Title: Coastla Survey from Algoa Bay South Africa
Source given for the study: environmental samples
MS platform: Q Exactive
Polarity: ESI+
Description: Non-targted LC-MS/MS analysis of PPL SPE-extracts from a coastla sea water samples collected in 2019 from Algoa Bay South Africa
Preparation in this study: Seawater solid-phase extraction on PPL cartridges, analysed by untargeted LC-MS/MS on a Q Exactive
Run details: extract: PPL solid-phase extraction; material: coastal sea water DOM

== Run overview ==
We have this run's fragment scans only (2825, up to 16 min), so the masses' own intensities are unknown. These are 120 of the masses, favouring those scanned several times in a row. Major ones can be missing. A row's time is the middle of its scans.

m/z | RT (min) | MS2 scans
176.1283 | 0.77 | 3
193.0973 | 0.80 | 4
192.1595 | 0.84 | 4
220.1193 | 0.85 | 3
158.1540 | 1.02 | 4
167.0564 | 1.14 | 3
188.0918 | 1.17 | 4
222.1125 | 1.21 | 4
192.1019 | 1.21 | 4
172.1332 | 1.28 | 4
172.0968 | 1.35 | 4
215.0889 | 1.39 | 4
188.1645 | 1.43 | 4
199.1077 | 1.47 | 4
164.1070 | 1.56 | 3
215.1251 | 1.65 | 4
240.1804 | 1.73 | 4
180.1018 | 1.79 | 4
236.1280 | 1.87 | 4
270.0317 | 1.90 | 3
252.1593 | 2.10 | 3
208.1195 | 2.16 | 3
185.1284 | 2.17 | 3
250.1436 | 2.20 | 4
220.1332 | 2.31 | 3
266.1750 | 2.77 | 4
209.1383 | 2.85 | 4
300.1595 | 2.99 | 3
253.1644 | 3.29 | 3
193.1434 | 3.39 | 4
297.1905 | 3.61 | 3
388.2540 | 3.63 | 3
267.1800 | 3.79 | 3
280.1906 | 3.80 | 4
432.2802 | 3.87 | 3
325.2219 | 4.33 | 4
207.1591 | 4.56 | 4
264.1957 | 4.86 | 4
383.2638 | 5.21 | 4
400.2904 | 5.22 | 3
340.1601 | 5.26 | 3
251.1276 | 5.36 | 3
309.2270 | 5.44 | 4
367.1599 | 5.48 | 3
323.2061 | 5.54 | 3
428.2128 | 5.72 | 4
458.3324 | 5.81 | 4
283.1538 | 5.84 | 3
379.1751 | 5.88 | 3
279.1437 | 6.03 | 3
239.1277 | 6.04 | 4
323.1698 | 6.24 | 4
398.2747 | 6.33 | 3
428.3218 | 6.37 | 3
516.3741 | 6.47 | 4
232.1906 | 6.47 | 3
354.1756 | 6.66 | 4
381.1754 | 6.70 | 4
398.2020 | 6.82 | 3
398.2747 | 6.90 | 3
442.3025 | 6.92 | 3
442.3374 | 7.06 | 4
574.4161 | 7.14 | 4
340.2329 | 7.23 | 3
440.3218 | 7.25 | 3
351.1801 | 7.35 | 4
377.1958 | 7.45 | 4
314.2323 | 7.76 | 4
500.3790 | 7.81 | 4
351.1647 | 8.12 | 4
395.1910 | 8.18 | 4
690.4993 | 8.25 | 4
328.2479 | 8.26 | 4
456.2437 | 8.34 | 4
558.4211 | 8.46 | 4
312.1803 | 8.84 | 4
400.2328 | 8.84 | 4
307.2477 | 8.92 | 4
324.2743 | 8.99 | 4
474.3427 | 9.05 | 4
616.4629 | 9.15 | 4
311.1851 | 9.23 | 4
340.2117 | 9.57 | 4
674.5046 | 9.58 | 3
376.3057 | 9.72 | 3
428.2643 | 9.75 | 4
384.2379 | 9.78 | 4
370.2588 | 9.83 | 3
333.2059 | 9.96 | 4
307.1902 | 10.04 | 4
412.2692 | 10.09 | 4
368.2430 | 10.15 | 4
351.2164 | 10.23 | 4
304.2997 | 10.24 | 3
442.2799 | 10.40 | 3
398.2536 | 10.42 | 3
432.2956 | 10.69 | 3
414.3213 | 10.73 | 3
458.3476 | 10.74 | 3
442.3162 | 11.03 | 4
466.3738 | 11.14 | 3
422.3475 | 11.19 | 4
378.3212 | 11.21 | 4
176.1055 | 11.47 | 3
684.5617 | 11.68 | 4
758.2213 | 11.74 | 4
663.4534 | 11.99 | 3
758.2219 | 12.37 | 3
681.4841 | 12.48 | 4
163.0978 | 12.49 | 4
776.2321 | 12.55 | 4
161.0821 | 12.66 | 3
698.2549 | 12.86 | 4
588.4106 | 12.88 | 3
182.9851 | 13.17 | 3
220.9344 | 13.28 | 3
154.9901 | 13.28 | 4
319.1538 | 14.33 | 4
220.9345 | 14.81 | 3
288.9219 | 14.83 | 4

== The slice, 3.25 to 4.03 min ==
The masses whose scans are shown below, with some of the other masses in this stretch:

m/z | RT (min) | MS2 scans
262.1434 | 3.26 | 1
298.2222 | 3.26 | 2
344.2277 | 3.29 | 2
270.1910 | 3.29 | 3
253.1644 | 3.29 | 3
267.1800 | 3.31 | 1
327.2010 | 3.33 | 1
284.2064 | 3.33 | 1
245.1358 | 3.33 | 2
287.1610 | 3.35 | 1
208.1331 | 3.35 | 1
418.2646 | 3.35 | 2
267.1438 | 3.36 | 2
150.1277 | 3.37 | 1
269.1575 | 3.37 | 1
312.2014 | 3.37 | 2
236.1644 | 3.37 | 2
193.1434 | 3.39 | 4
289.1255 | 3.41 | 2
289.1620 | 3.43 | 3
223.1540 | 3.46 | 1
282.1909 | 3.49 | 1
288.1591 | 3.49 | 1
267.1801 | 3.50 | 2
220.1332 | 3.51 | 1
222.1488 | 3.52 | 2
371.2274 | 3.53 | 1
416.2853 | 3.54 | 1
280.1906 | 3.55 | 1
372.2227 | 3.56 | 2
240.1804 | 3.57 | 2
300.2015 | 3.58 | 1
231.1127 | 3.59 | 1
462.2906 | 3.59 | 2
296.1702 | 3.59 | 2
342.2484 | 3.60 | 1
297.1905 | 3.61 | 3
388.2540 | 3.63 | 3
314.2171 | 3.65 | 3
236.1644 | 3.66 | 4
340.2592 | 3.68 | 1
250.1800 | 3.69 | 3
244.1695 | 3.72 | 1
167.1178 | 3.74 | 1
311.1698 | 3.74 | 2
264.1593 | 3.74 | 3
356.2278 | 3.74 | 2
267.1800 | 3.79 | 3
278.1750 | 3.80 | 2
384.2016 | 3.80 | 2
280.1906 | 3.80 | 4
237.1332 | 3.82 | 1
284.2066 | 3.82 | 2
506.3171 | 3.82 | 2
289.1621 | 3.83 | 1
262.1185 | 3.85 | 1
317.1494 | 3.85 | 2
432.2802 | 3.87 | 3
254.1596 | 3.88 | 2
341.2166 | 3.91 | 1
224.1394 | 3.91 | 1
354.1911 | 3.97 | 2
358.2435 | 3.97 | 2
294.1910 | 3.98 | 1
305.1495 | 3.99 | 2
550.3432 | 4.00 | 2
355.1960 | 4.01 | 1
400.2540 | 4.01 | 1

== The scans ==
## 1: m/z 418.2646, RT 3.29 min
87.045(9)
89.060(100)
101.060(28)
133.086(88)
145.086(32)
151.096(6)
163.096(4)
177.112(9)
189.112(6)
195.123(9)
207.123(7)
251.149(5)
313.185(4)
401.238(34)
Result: Ion C17H40NO10+, likely [M+NH4]+ of C17H36O10; structure open. (p = 1.00). Class: Glycerolipids.
Ranked candidates for C17H36O10 [M+NH4]+: OCCOCCOCCOCCOCCOCC(O)COCCOCCO (in silico): 0.08; OCCOCCOCCOCCOCC(O)COCCOCCOCCO (in silico): 0.07; other: 0.85
Peak formulas, by exact mass: 401.238 C17H37O10+ (NH3 lost); 207.123 C9H19O5+; 195.123 C8H19O5+; 189.112 C9H17O4+; 177.112 C8H17O4+; 163.096 C7H15O4+; 151.096 C6H15O4+; 145.086 C7H13O3+; 101.060 C5H9O2+; 89.060 C4H9O2+; 87.045 C4H7O2+

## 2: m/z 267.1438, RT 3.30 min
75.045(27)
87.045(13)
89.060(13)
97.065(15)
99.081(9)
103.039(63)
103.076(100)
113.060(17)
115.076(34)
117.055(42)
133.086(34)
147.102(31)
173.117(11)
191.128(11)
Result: Ion C11H23O7+, likely [M+H]+ of C11H22O7; structure open. (p = 0.96).
Peak formulas, by exact mass: 191.128 C9H19O4+ (C2H4O3 lost); 173.117 C9H17O3+ (C2H6O4 lost); 147.102 C7H15O3+; 117.055 C5H9O3+; 115.076 C6H11O2+; 113.060 C6H9O2+; 103.076 C5H11O2+; 103.039 C4H7O3+; 99.081 C6H11O+; 97.065 C6H9O+; 89.060 C4H9O2+; 87.045 C4H7O2+; 75.045 C3H7O2+

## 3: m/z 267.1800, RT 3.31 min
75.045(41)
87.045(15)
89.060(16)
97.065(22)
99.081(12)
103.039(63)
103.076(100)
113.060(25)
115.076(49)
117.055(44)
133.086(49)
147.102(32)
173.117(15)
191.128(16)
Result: Composition C12H27O6+; not identified further. (p = 0.96).
Peak formulas, by exact mass: 191.128 C9H19O4+ (C3H8O2 lost); 173.117 C9H17O3+; 147.102 C7H15O3+; 117.055 C5H9O3+; 115.076 C6H11O2+; 113.060 C6H9O2+; 103.076 C5H11O2+; 103.039 C4H7O3+; 99.081 C6H11O+; 97.065 C6H9O+; 89.060 C4H9O2+; 87.045 C4H7O2+; 75.045 C3H7O2+

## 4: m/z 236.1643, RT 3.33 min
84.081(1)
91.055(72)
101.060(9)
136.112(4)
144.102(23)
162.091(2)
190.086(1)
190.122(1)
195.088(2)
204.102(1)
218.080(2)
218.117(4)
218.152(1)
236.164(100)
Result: Composition C14H22NO2+; not identified further. (p = 0.99).
Ranked candidates: benzyl-(4-methoxy-4-oxobutyl)-dimethylazanium, COC(=O)CCC[N+](C)(C)Cc1ccccc1 as [M]+: 0.24; 5-(1-phenylpropan-2-ylamino)pentanoic acid, CC(Cc1ccccc1)NCCCCC(=O)O as [M+H]+: 0.05; other: 0.71
Peak formulas, by exact mass: 236.164 C14H22NO2+ (precursor); 144.102 C7H14NO2+ (C7H8 lost); 136.112 C9H14N+; 101.060 C5H9O2+; 91.055 C7H7+

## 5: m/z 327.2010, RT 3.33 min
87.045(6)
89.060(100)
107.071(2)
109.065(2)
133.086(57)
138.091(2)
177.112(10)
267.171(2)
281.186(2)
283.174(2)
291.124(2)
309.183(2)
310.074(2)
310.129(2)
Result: [M+H]+ of C14H30O8; a weak lead is heptaethylene glycol, OCCOCCOCCOCCOCCOCCOCCO or something close to it. (p = 0.68).
Ranked candidates for C14H30O8 [M+H]+: heptaethylene glycol, OCCOCCOCCOCCOCCOCCOCCO: 0.13; other: 0.87
Peak formulas, by exact mass: 177.112 C8H17O4+; 89.060 C4H9O2+; 87.045 C4H7O2+

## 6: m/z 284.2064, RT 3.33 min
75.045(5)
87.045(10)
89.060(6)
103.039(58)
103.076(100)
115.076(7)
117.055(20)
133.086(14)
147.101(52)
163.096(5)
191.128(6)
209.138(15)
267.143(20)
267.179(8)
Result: Ion C12H30NO6+, likely [M+NH4]+ of C12H26O6; structure open. (p = 0.97).
Peak formulas, by exact mass: 267.179 C12H27O6+ (NH3 lost); 209.138 C9H21O5+ (C3H9NO lost); 191.128 C9H19O4+; 147.101 C7H15O3+; 117.055 C5H9O3+; 115.076 C6H11O2+; 103.076 C5H11O2+; 103.039 C4H7O3+; 89.060 C4H9O2+; 87.045 C4H7O2+; 75.045 C3H7O2+

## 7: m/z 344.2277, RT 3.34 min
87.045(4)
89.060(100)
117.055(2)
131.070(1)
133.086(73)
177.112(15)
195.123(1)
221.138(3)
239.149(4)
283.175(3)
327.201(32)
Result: Appears at about the same time as scan 5, and together they fit one molecule, C14H30O8, as [M+H]+ there and [M+NH4]+ here. C14H30O8, seen as [M+NH4]+; assigned to heptaethylene glycol, OCCOCCOCCOCCOCCOCCOCCO. (p = 0.96). Class: Organooxygen compounds.
Ranked candidates for C14H30O8 [M+NH4]+: heptaethylene glycol, OCCOCCOCCOCCOCCOCCOCCO: 0.96; other: 0.04
Peak formulas, by exact mass: 327.201 C14H31O8+ (NH3 lost); 177.112 C8H17O4+ (piece *CCOCCOCCOCCO); 89.060 C4H9O2+ (piece *CCOCCO)

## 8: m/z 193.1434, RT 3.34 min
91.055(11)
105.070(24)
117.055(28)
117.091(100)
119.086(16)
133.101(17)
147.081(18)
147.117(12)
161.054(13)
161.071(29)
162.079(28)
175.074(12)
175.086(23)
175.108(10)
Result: Tentative formulas, best first: C9H21O4+, score 0.74. The first would be C9H20O4 as [M+H]+. Assuming C9H21O4+: fragments: 117.091 C6H13O2+, 105.070 C8H9+, 91.055 C7H7+.

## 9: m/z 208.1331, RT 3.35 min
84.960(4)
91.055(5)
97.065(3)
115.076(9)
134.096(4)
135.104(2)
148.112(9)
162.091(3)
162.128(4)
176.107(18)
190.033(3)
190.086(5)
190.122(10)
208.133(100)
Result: Composition C12H18NO2+; not identified further. (p = 0.99).
Peak formulas, by exact mass: 208.133 C12H18NO2+ (precursor); 190.122 C12H16NO+ (H2O lost); 176.107 C11H14NO+ (CH4O lost); 162.128 C11H16N+ (CH2O2 lost); 162.091 C10H12NO+ (C2H6O lost); 148.112 C10H14N+ (C2H4O2 lost); 134.096 C9H12N+ (C3H6O2 lost); 115.076 C6H11O2+ (C6H7N lost); 97.065 C6H9O+; 91.055 C7H7+

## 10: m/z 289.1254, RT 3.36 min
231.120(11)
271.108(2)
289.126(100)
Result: Elutes with scan 2, and the two masses fit one molecule, C11H22O7, as [M+H]+ there and [M+Na]+ here. So this ion is probably C11H22NaO7+.
Peak formulas, by exact mass: 289.126 C11H22NaO7+ (precursor); 231.120 C9H20NaO5+ (C2H2O2 lost)

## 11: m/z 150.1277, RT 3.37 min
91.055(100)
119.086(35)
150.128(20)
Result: Composition C10H16N+; not identified further. (p = 1.00). Class: Benzene and substituted derivatives.
Peak formulas, by exact mass: 150.128 C10H16N+ (precursor); 119.086 C9H11+ (CH5N lost); 91.055 C7H7+ (C3H9N lost)

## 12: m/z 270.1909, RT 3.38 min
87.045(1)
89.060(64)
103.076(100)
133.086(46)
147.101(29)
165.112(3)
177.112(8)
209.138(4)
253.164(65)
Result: C11H24O6, seen as [M+NH4]+; assigned to 2,5,8,11,14-Pentaoxahexadecan-16-ol, COCCOCCOCCOCCOCCO. (p = 0.95). Class: Organooxygen compounds.
Ranked candidates for C11H24O6 [M+NH4]+: 2,5,8,11,14-Pentaoxahexadecan-16-ol, COCCOCCOCCOCCOCCO: 0.95; other: 0.05
Peak formulas, by exact mass: 253.164 C11H25O6+ (NH3 lost); 177.112 C8H17O4+; 147.101 C7H15O3+ (piece *CCOCCOCCOC); 103.076 C5H11O2+ (piece *CCOCCOC); 89.060 C4H9O2+

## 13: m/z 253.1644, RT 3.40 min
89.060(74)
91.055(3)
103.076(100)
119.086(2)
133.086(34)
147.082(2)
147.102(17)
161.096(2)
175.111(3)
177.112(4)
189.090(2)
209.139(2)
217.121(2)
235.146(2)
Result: Elutes with scan 12, and the two masses fit one molecule, C11H24O6, as [M+NH4]+ there and [M+H]+ here. [M+H]+ of C11H24O6, probably 2,5,8,11,14-Pentaoxahexadecan-16-ol, COCCOCCOCCOCCOCCO. (p = 0.82). Class: Organooxygen compounds.
Ranked candidates for C11H24O6 [M+H]+: 2,5,8,11,14-Pentaoxahexadecan-16-ol, COCCOCCOCCOCCOCCO: 0.82; other: 0.18
Peak formulas, by exact mass: 147.102 C7H15O3+ (piece *CCOCCOCCOC); 103.076 C5H11O2+ (piece *CCOCCOC); 89.060 C4H9O2+

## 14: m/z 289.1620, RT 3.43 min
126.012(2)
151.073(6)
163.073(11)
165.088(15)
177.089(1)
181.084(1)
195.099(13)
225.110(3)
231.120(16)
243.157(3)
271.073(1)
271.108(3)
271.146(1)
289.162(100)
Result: [M+H]+ of C10H20N6O4; a weak lead is COCN(CO)c1nc(N)nc(N(COC)COC)n1 or something close to it. (p = 0.50).
Ranked candidates for C10H20N6O4 [M+H]+: COCN(CO)c1nc(N)nc(N(COC)COC)n1: 0.17; COCNc1nc(NCOC)nc(N(CO)COC)n1: 0.14; other: 0.69
Peak formulas, by exact mass: 289.162 C10H21N6O4+ (precursor); 243.157 C9H19N6O2+ (CH2O2 lost); 231.120 C7H15N6O3+ (C3H6O lost); 225.110 C8H13N6O2+; 195.099 C7H11N6O+; 177.089 C7H9N6+

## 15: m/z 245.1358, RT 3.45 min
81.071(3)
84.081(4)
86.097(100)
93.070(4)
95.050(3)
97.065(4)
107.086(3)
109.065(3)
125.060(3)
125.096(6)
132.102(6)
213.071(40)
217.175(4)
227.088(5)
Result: Unknown.

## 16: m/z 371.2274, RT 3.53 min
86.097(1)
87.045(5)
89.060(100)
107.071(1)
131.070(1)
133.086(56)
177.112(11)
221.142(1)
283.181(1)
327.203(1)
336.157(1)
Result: C16H34O9, seen as [M+H]+; assigned to Octaethylene glycol, OCCOCCOCCOCCOCCOCCOCCOCCO. (p = 0.92). Class: Organooxygen compounds.
Ranked candidates for C16H34O9 [M+H]+: Octaethylene glycol, OCCOCCOCCOCCOCCOCCOCCOCCO: 0.92; other: 0.08
Peak formulas, by exact mass: 177.112 C8H17O4+ (piece *CCOCCOCCOCCO); 89.060 C4H9O2+ (piece *CCOCCO); 87.045 C4H7O2+

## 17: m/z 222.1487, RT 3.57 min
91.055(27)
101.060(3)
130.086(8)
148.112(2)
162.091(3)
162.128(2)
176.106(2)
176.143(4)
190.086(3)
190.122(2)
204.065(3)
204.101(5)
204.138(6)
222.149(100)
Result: Composition C13H20NO2+; not identified further. (p = 1.00).
Peak formulas, by exact mass: 222.149 C13H20NO2+ (precursor); 204.138 C13H18NO+ (H2O lost); 190.122 C12H16NO+ (CH4O lost); 176.143 C12H18N+ (CH2O2 lost); 176.106 C11H14NO+ (C2H6O lost); 162.128 C11H16N+ (C2H4O2 lost); 162.091 C10H12NO+ (C3H8O lost); 148.112 C10H14N+ (C3H6O2 lost); 130.086 C6H12NO2+ (C7H8 lost); 101.060 C5H9O2+; 91.055 C7H7+

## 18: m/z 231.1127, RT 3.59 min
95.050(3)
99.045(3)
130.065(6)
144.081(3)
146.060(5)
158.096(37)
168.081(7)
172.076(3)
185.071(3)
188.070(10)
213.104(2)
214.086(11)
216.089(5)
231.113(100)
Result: Ion C13H15N2O2+, likely [M+H]+ of C13H14N2O2; structure open. (p = 0.83).
Ranked candidates for C13H14N2O2 [M+H]+: N-[2-(1H-indol-3-yl)ethyl]-2-oxopropanamide, CC(=O)C(=O)NCCc1c[nH]c2ccccc12: 0.26; Tetrahydroharman-3-carboxylic acid, CC1NC(C(=O)O)Cc2c1[nH]c1ccccc21: 0.24; other: 0.50
Peak formulas, by exact mass: 231.113 C13H15N2O2+ (precursor); 216.089 C12H12N2O2+•; 214.086 C13H12NO2+ (NH3 lost); 188.070 C11H10NO2+ (C2H5N lost); 185.071 C11H9N2O+ (C2H6O lost); 172.076 C11H10NO+ (C2H5NO lost); 168.081 C12H10N+ (CH5NO2 lost); 158.096 C11H12N+ (C2H3NO2 lost); 146.060 C9H8NO+ (C4H7NO lost); 144.081 C10H10N+ (C3H5NO2 lost); 130.065 C9H8N+; 99.045 C5H7O2+; 95.050 C6H7O+

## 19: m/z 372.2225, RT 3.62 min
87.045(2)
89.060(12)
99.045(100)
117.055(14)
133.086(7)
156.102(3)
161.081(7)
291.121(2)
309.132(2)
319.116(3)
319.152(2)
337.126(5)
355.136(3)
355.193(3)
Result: Ion C15H34NO9+, likely [M+NH4]+ of C15H30O9; structure open. (p = 0.97). Class: Carboxylic acids and derivatives.
Peak formulas, by exact mass: 161.081 C7H13O4+; 117.055 C5H9O3+; 99.045 C5H7O2+; 89.060 C4H9O2+

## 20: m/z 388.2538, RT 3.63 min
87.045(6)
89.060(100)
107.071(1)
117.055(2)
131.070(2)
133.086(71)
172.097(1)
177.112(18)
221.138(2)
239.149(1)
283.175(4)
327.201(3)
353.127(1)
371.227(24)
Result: C16H34O9, seen as [M+NH4]+; assigned to Octaethylene glycol, OCCOCCOCCOCCOCCOCCOCCOCCO. (p = 0.91). Class: Organooxygen compounds.
Ranked candidates for C16H34O9 [M+NH4]+: Octaethylene glycol, OCCOCCOCCOCCOCCOCCOCCOCCO: 0.91; other: 0.09
Peak formulas, by exact mass: 371.227 C16H35O9+ (NH3 lost); 177.112 C8H17O4+ (piece *CCOCCOCCOCCO); 89.060 C4H9O2+ (piece *CCOCCO); 87.045 C4H7O2+

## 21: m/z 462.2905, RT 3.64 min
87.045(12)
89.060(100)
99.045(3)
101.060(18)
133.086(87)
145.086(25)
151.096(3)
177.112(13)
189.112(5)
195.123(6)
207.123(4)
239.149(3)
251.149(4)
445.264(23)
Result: Ion C19H44NO11+, likely [M+NH4]+ of C19H40O11; structure open. (p = 0.98). Class: Glycerolipids.
Ranked candidates for C19H40O11 [M+NH4]+: OCCOCCOCCOCCOCC(O)COCCOCCOCCOCCO (in silico): 0.06; OCCOCCOCCOCCOCCOCC(O)COCCOCCOCCO (in silico): 0.05; other: 0.89
Peak formulas, by exact mass: 445.264 C19H41O11+ (NH3 lost); 207.123 C9H19O5+; 195.123 C8H19O5+; 189.112 C9H17O4+; 177.112 C8H17O4+; 145.086 C7H13O3+; 101.060 C5H9O2+; 89.060 C4H9O2+; 87.045 C4H7O2+

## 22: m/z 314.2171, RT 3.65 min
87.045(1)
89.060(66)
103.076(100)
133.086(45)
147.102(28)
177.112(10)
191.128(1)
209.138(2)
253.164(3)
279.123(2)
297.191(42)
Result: [M+NH4]+ of C13H28O7, probably hexaethylene glycol monomethyl ether, COCCOCCOCCOCCOCCOCCO. (p = 0.80). Class: Organooxygen compounds.
Ranked candidates for C13H28O7 [M+NH4]+: hexaethylene glycol monomethyl ether, COCCOCCOCCOCCOCCOCCO: 0.80; other: 0.20
Peak formulas, by exact mass: 297.191 C13H29O7+ (NH3 lost); 147.102 C7H15O3+ (piece *CCOCCOCCOC); 103.076 C5H11O2+ (piece *CCOCCOC); 89.060 C4H9O2+

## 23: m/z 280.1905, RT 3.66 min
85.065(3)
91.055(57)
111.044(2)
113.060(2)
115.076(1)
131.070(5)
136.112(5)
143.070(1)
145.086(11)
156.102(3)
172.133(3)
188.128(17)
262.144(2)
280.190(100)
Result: Composition C16H26NO3+; not identified further. (p = 0.99). Class: Benzene and substituted derivatives.
Peak formulas, by exact mass: 280.190 C16H26NO3+ (precursor); 188.128 C9H18NO3+ (C7H8 lost); 172.133 C9H18NO2+; 156.102 C8H14NO2+; 145.086 C7H13O3+; 136.112 C9H14N+; 131.070 C6H11O3+; 91.055 C7H7+; 85.065 C5H9O+

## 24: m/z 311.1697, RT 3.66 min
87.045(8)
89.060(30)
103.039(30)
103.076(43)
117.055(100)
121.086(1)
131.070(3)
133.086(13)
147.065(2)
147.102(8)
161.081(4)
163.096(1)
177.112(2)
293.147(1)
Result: Composition C13H27O8+; not identified further. (p = 1.00). Class: Carboxylic acids and derivatives.
Peak formulas, by exact mass: 161.081 C7H13O4+; 147.102 C7H15O3+; 117.055 C5H9O3+; 103.076 C5H11O2+; 103.039 C4H7O3+; 89.060 C4H9O2+; 87.045 C4H7O2+

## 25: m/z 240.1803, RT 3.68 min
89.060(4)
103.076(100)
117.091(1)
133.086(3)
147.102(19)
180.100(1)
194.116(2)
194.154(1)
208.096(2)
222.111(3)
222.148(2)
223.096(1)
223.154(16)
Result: C10H22O5, seen as [M+NH4]+; assigned to Tetraglyme, COCCOCCOCCOCCOC. (p = 0.97). Class: Organooxygen compounds.
Ranked candidates for C10H22O5 [M+NH4]+: Tetraglyme, COCCOCCOCCOCCOC: 0.97; other: 0.03
Peak formulas, by exact mass: 223.154 C10H23O5+ (NH3 lost); 147.102 C7H15O3+ (piece *CCOCCOCCOC); 103.076 C5H11O2+ (piece *CCOCCOC); 89.060 C4H9O2+ (piece *COCCOC)

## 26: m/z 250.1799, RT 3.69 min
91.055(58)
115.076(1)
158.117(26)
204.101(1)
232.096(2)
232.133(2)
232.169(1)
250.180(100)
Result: Ion C15H24NO2+, likely [M]+ of C15H24NO2; structure open. (p = 0.91).
Ranked candidates: C[N+](C)(CCCCCC(=O)O)Cc1ccccc1 as [M]+ (in silico): 0.21; 8-(benzylamino)octanoic acid, O=C(O)CCCCCCCNCc1ccccc1 as [M+H]+: 0.03; other: 0.76
Peak formulas, by exact mass: 250.180 C15H24NO2+ (precursor); 158.117 C8H16NO2+ (C7H8 lost); 91.055 C7H7+

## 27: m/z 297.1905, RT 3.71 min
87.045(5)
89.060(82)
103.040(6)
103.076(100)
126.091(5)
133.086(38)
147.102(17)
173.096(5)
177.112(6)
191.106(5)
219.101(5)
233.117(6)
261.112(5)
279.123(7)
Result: Comes out with scan 22, and the two masses fit one molecule, C13H28O7, as [M+NH4]+ there and [M+H]+ here. So this ion is probably C13H29O7+.
Ranked candidates for C13H28O7 [M+H]+: hexaethylene glycol monomethyl ether, COCCOCCOCCOCCOCCOCCO: 0.46; other: 0.54
Peak formulas, by exact mass: 177.112 C8H17O4+; 147.102 C7H15O3+; 103.076 C5H11O2+; 103.040 C4H7O3+; 89.060 C4H9O2+; 87.045 C4H7O2+

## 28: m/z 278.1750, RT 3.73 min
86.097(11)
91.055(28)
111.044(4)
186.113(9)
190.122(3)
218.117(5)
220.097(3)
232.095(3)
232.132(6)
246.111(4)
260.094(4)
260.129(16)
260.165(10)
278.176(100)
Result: Composition C16H24NO3+; not identified further. (p = 0.99).
Peak formulas, by exact mass: 278.176 C16H24NO3+ (precursor); 260.165 C16H22NO2+ (H2O lost); 232.132 C14H18NO2+ (C2H6O lost); 220.097 C12H14NO3+ (C4H10 lost); 190.122 C12H16NO+ (C4H8O2 lost); 186.113 C9H16NO3+ (C7H8 lost); 111.044 C6H7O2+; 91.055 C7H7+; 86.097 C5H12N+

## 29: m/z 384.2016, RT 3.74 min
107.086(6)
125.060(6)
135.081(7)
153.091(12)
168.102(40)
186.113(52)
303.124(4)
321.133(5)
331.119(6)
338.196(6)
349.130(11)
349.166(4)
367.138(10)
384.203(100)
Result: Composition C19H30NO7+; not identified further. (p = 1.00).
Peak formulas, by exact mass: 384.203 C19H30NO7+ (precursor); 338.196 C18H28NO5+ (CH2O2 lost); 321.133 C17H21O6+; 186.113 C9H16NO3+; 168.102 C9H14NO2+; 153.091 C9H13O2+; 125.060 C7H9O2+; 107.086 C8H11+

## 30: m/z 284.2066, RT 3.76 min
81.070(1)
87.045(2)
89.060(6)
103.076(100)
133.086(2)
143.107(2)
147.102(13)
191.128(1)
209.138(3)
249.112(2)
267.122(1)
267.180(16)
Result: Ion C12H30NO6+, likely [M+NH4]+ of C12H26O6; structure open. (p = 0.99).
Peak formulas, by exact mass: 267.180 C12H27O6+ (NH3 lost); 147.102 C7H15O3+; 103.076 C5H11O2+; 89.060 C4H9O2+

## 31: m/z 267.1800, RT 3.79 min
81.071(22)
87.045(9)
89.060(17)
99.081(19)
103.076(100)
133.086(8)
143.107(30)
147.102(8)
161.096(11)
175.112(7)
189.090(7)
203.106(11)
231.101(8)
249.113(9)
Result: Comes out with scan 30, and together they fit one molecule, C12H26O6, as [M+NH4]+ there and [M+H]+ here. So this ion is probably C12H27O6+.
Peak formulas, by exact mass: 147.102 C7H15O3+; 143.107 C8H15O2+; 103.076 C5H11O2+; 99.081 C6H11O+; 89.060 C4H9O2+; 87.045 C4H7O2+; 81.071 C6H9+

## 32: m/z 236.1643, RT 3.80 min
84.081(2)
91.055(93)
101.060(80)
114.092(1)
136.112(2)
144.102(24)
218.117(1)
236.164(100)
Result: Composition C14H22NO2+; not identified further. (p = 0.99).
Ranked candidates: benzyl-(4-methoxy-4-oxobutyl)-dimethylazanium, COC(=O)CCC[N+](C)(C)Cc1ccccc1 as [M]+: 0.24; 5-(1-phenylpropan-2-ylamino)pentanoic acid, CC(Cc1ccccc1)NCCCCC(=O)O as [M+H]+: 0.05; other: 0.71
Peak formulas, by exact mass: 236.164 C14H22NO2+ (precursor); 144.102 C7H14NO2+ (C7H8 lost); 101.060 C5H9O2+; 91.055 C7H7+

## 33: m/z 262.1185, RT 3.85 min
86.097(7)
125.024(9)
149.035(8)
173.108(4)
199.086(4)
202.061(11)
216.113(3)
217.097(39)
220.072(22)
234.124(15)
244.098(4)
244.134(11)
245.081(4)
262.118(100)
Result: Formula C13H15N3O3, ion [M+H]+. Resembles Imazapyr (CC(C)C1(C)N=C(c2ncccc2C(=O)O)NC1=O) but not peak for peak; possibly an isomer.
Peak formulas, by exact mass: 262.118 C13H16N3O3+ (precursor); 234.124 C12H16N3O2+ (CO lost); 220.072 C10H10N3O3+ (C3H6 lost); 217.097 C12H13N2O2+ (CH3NO lost); 216.113 C12H14N3O+ (CH2O2 lost); 202.061 C10H8N3O2+ (C3H8O lost); 199.086 C12H11N2O+ (CH5NO2 lost); 173.108 C11H13N2+ (C2H3NO3 lost); 149.035 C7H5N2O2+; 86.097 C5H12N+

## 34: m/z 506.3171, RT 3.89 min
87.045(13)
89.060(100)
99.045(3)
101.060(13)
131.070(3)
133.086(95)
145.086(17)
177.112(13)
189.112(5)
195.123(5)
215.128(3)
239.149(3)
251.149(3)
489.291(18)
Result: Ion C21H48NO12+, likely [M+NH4]+ of C21H44O12; structure open. (p = 0.99).
Ranked candidates for C21H44O12 [M+NH4]+: OCCOCCOCCOCCOCCOCC(O)COCCOCCOCCOCCO (in silico): 0.06; OCCOCCOCCOCCOCCOCCOCC(O)COCCOCCOCCO (in silico): 0.06; other: 0.88
Peak formulas, by exact mass: 489.291 C21H45O12+ (NH3 lost); 195.123 C8H19O5+; 189.112 C9H17O4+; 177.112 C8H17O4+; 145.086 C7H13O3+; 101.060 C5H9O2+; 89.060 C4H9O2+; 87.045 C4H7O2+

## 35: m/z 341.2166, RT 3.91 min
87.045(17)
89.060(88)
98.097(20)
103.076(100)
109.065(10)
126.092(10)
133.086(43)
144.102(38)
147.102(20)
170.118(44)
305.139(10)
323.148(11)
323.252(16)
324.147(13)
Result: Ion C15H33O8+, likely [M+H]+ of C15H32O8; structure open. (p = 0.90).
Ranked candidates for C15H32O8 [M+H]+: COCCOCCOCCOCCOCCOCCOCCO: 0.39; other: 0.61
Peak formulas, by exact mass: 147.102 C7H15O3+; 109.065 C7H9O+; 103.076 C5H11O2+; 89.060 C4H9O2+; 87.045 C4H7O2+

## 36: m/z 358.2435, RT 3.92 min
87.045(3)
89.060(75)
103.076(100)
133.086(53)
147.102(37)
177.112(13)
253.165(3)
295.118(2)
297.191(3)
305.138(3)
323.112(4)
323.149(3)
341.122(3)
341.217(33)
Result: Appears at about the same time as scan 35, and the two masses fit one molecule, C15H32O8, as [M+H]+ there and [M+NH4]+ here. [M+NH4]+ of C15H32O8, probably COCCOCCOCCOCCOCCOCCOCCO. (p = 0.76). Class: Organooxygen compounds.
Ranked candidates for C15H32O8 [M+NH4]+: COCCOCCOCCOCCOCCOCCOCCO: 0.76; other: 0.24
Peak formulas, by exact mass: 341.217 C15H33O8+ (NH3 lost); 177.112 C8H17O4+; 147.102 C7H15O3+ (piece *CCOCCOCCOC); 103.076 C5H11O2+ (piece *CCOCCOC); 89.060 C4H9O2+

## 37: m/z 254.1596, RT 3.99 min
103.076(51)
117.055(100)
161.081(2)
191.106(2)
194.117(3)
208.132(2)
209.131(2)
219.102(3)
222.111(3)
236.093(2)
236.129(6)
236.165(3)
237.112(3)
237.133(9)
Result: Ion C10H24NO6+, likely [M+NH4]+ of C10H20O6; structure open. (p = 0.97). Class: Carboxylic acids and derivatives.
Ranked candidates for C10H20O6 [M+NH4]+: 2-[2-(2-methoxyethoxy)ethoxy]ethyl 2-methoxyacetate, COCCOCCOCCOC(=O)COC: 0.15; methyl 2-[2-[2-(2-methoxyethoxy)ethoxy]ethoxy]acetate, COCCOCCOCCOCC(=O)OC: 0.13; COCCOCCOCCOC(=O)C(C)O (in silico): 0.12; other: 0.60
Peak formulas, by exact mass: 237.133 C10H21O6+ (NH3 lost); 117.055 C5H9O3+; 103.076 C5H11O2+

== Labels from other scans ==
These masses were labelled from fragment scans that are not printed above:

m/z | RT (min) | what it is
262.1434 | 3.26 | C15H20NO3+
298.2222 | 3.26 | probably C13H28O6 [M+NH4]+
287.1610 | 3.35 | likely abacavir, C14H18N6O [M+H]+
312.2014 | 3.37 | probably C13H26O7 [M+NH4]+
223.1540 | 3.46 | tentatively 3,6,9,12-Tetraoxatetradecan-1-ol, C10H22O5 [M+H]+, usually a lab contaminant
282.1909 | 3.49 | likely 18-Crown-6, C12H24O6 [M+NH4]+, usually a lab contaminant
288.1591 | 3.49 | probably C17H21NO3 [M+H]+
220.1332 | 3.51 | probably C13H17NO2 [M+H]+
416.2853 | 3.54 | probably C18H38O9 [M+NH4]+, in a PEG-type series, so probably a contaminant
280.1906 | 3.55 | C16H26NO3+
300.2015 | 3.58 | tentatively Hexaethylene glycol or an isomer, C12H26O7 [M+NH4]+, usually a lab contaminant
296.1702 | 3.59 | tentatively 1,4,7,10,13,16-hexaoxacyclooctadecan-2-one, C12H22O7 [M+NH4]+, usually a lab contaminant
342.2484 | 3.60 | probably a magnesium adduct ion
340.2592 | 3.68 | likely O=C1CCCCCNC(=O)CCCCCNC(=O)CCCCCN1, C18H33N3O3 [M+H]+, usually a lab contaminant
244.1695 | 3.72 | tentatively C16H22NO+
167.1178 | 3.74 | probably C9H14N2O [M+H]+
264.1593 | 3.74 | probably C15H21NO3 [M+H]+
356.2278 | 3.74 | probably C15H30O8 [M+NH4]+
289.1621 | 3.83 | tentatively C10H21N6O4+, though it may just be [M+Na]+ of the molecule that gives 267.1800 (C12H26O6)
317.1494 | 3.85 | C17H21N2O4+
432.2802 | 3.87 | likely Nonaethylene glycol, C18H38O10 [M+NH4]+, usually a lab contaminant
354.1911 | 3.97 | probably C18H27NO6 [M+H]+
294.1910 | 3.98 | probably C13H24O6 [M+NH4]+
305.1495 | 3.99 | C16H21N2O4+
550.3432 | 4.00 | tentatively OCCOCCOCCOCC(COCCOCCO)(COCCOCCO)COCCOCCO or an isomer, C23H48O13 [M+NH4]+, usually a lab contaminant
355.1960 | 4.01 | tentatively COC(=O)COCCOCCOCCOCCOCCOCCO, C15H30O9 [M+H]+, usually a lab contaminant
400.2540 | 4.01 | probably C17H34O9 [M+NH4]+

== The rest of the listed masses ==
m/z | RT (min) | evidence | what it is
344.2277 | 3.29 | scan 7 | heptaethylene glycol, C14H30O8 [M+NH4]+, usually a lab contaminant
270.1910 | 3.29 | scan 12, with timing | probably [M+NH4]+ of the molecule that gives 253.1644 (likely 2,5,8,11,14-Pentaoxahexadecan-16-ol), usually a lab contaminant
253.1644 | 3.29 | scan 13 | likely 2,5,8,11,14-Pentaoxahexadecan-16-ol, C11H24O6 [M+H]+, usually a lab contaminant
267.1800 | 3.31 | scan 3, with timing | probably [M+H]+ of the molecule that gives 284.2064 (C12H26O6), in a PEG-type series, so probably a contaminant
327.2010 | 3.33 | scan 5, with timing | probably [M+H]+ of the molecule that gives 344.2277 (heptaethylene glycol), usually a lab contaminant
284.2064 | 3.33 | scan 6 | probably C12H26O6 [M+NH4]+, in a PEG-type series, so probably a contaminant
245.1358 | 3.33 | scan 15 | not assigned
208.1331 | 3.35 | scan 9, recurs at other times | C12H18NO2+ (perhaps background, or a peak's tail)
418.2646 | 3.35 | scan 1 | probably C17H36O10 [M+NH4]+, in a PEG-type series, so probably a contaminant
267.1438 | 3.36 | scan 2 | probably C11H22O7 [M+H]+
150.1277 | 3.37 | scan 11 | C10H16N+
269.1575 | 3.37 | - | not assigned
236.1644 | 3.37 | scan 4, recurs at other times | C14H22NO2+ (perhaps background, or a peak's tail)
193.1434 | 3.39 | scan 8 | not assigned
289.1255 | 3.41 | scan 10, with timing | probably [M+Na]+ of the molecule that gives 267.1438 (C11H22O7)
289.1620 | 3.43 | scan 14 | tentatively COCN(CO)c1nc(N)nc(N(COC)COC)n1 or an isomer, C10H20N6O4 [M+H]+, usually a lab contaminant
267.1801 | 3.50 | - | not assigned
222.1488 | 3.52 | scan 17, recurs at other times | C13H20NO2+ (perhaps background, or a peak's tail)
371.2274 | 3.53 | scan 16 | Octaethylene glycol, C16H34O9 [M+H]+, usually a lab contaminant
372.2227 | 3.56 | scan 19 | probably C15H30O9 [M+NH4]+
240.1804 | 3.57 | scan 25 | Tetraglyme, C10H22O5 [M+NH4]+, usually a lab contaminant
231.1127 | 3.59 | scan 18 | probably C13H14N2O2 [M+H]+
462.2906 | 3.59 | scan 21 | probably C19H40O11 [M+NH4]+, in a PEG-type series, so probably a contaminant
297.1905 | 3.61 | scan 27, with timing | probably [M+H]+ of the molecule that gives 314.2171 (likely hexaethylene glycol monomethyl ether), usually a lab contaminant
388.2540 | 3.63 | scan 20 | Octaethylene glycol, C16H34O9 [M+NH4]+, usually a lab contaminant
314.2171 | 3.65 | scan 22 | likely hexaethylene glycol monomethyl ether, C13H28O7 [M+NH4]+, usually a lab contaminant
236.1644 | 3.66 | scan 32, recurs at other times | C14H22NO2+ (perhaps background, or a peak's tail)
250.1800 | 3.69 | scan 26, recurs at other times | probably C15H24NO2 [M]+ (perhaps background, or a peak's tail)
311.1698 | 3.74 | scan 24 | C13H27O8+
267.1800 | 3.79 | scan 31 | probably C12H26O6 [M+H]+
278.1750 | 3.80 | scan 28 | C16H24NO3+
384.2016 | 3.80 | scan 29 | C19H30NO7+
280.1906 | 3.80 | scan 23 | C16H26NO3+
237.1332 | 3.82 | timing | probably [M+H]+ of the molecule that gives 254.1596 (C10H20O6), in a PEG-type series, so probably a contaminant
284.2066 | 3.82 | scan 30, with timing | probably [M+NH4]+ of the molecule that gives 267.1800 (C12H26O6)
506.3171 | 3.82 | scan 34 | probably C21H44O12 [M+NH4]+, in a PEG-type series, so probably a contaminant
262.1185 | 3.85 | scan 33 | tentatively Imazapyr or an isomer, C13H15N3O3 [M+H]+
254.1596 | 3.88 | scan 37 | probably C10H20O6 [M+NH4]+, in a PEG-type series, so probably a contaminant
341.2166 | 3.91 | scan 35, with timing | probably [M+H]+ of the molecule that gives 358.2435 (likely COCCOCCOCCOCCOCCOCCOCCO), usually a lab contaminant
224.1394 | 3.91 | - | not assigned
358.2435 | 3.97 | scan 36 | likely COCCOCCOCCOCCOCCOCCOCCO, C15H32O8 [M+NH4]+, usually a lab contaminant

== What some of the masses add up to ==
- At 3.29 min, 2 masses probably come from one molecule, heptaethylene glycol (C14H30O8), usually a lab contaminant: 344.2277 [M+NH4]+ and 327.2010 [M+H]+.
- At 3.29 min, 2 masses probably come from one molecule, likely 2,5,8,11,14-Pentaoxahexadecan-16-ol (C11H24O6), usually a lab contaminant: 253.1644 [M+H]+ and 270.1910 [M+NH4]+.
- At 3.33 min, 2 masses probably come from one molecule, C12H26O6, in a PEG-type series, so probably a contaminant: 284.2064 [M+NH4]+ and 267.1800 [M+H]+.
- At 3.36 min, 2 masses probably come from one molecule, C11H22O7: 267.1438 [M+H]+ and 289.1255 [M+Na]+.
- At 3.65 min, 2 masses probably come from one molecule, likely hexaethylene glycol monomethyl ether (C13H28O7), usually a lab contaminant: 314.2171 [M+NH4]+ and 297.1905 [M+H]+.
- At 3.79 min, 2 masses probably come from one molecule, C12H26O6: 267.1800 [M+H]+ and 284.2066 [M+NH4]+.
- At 3.88 min, 2 masses probably come from one molecule, C10H20O6, in a PEG-type series, so probably a contaminant: 254.1596 [M+NH4]+ and 237.1332 [M+H]+.
- At 3.97 min, 2 masses probably come from one molecule, likely COCCOCCOCCOCCOCCOCCOCCO (C15H32O8), usually a lab contaminant: 358.2435 [M+NH4]+ and 341.2166 [M+H]+.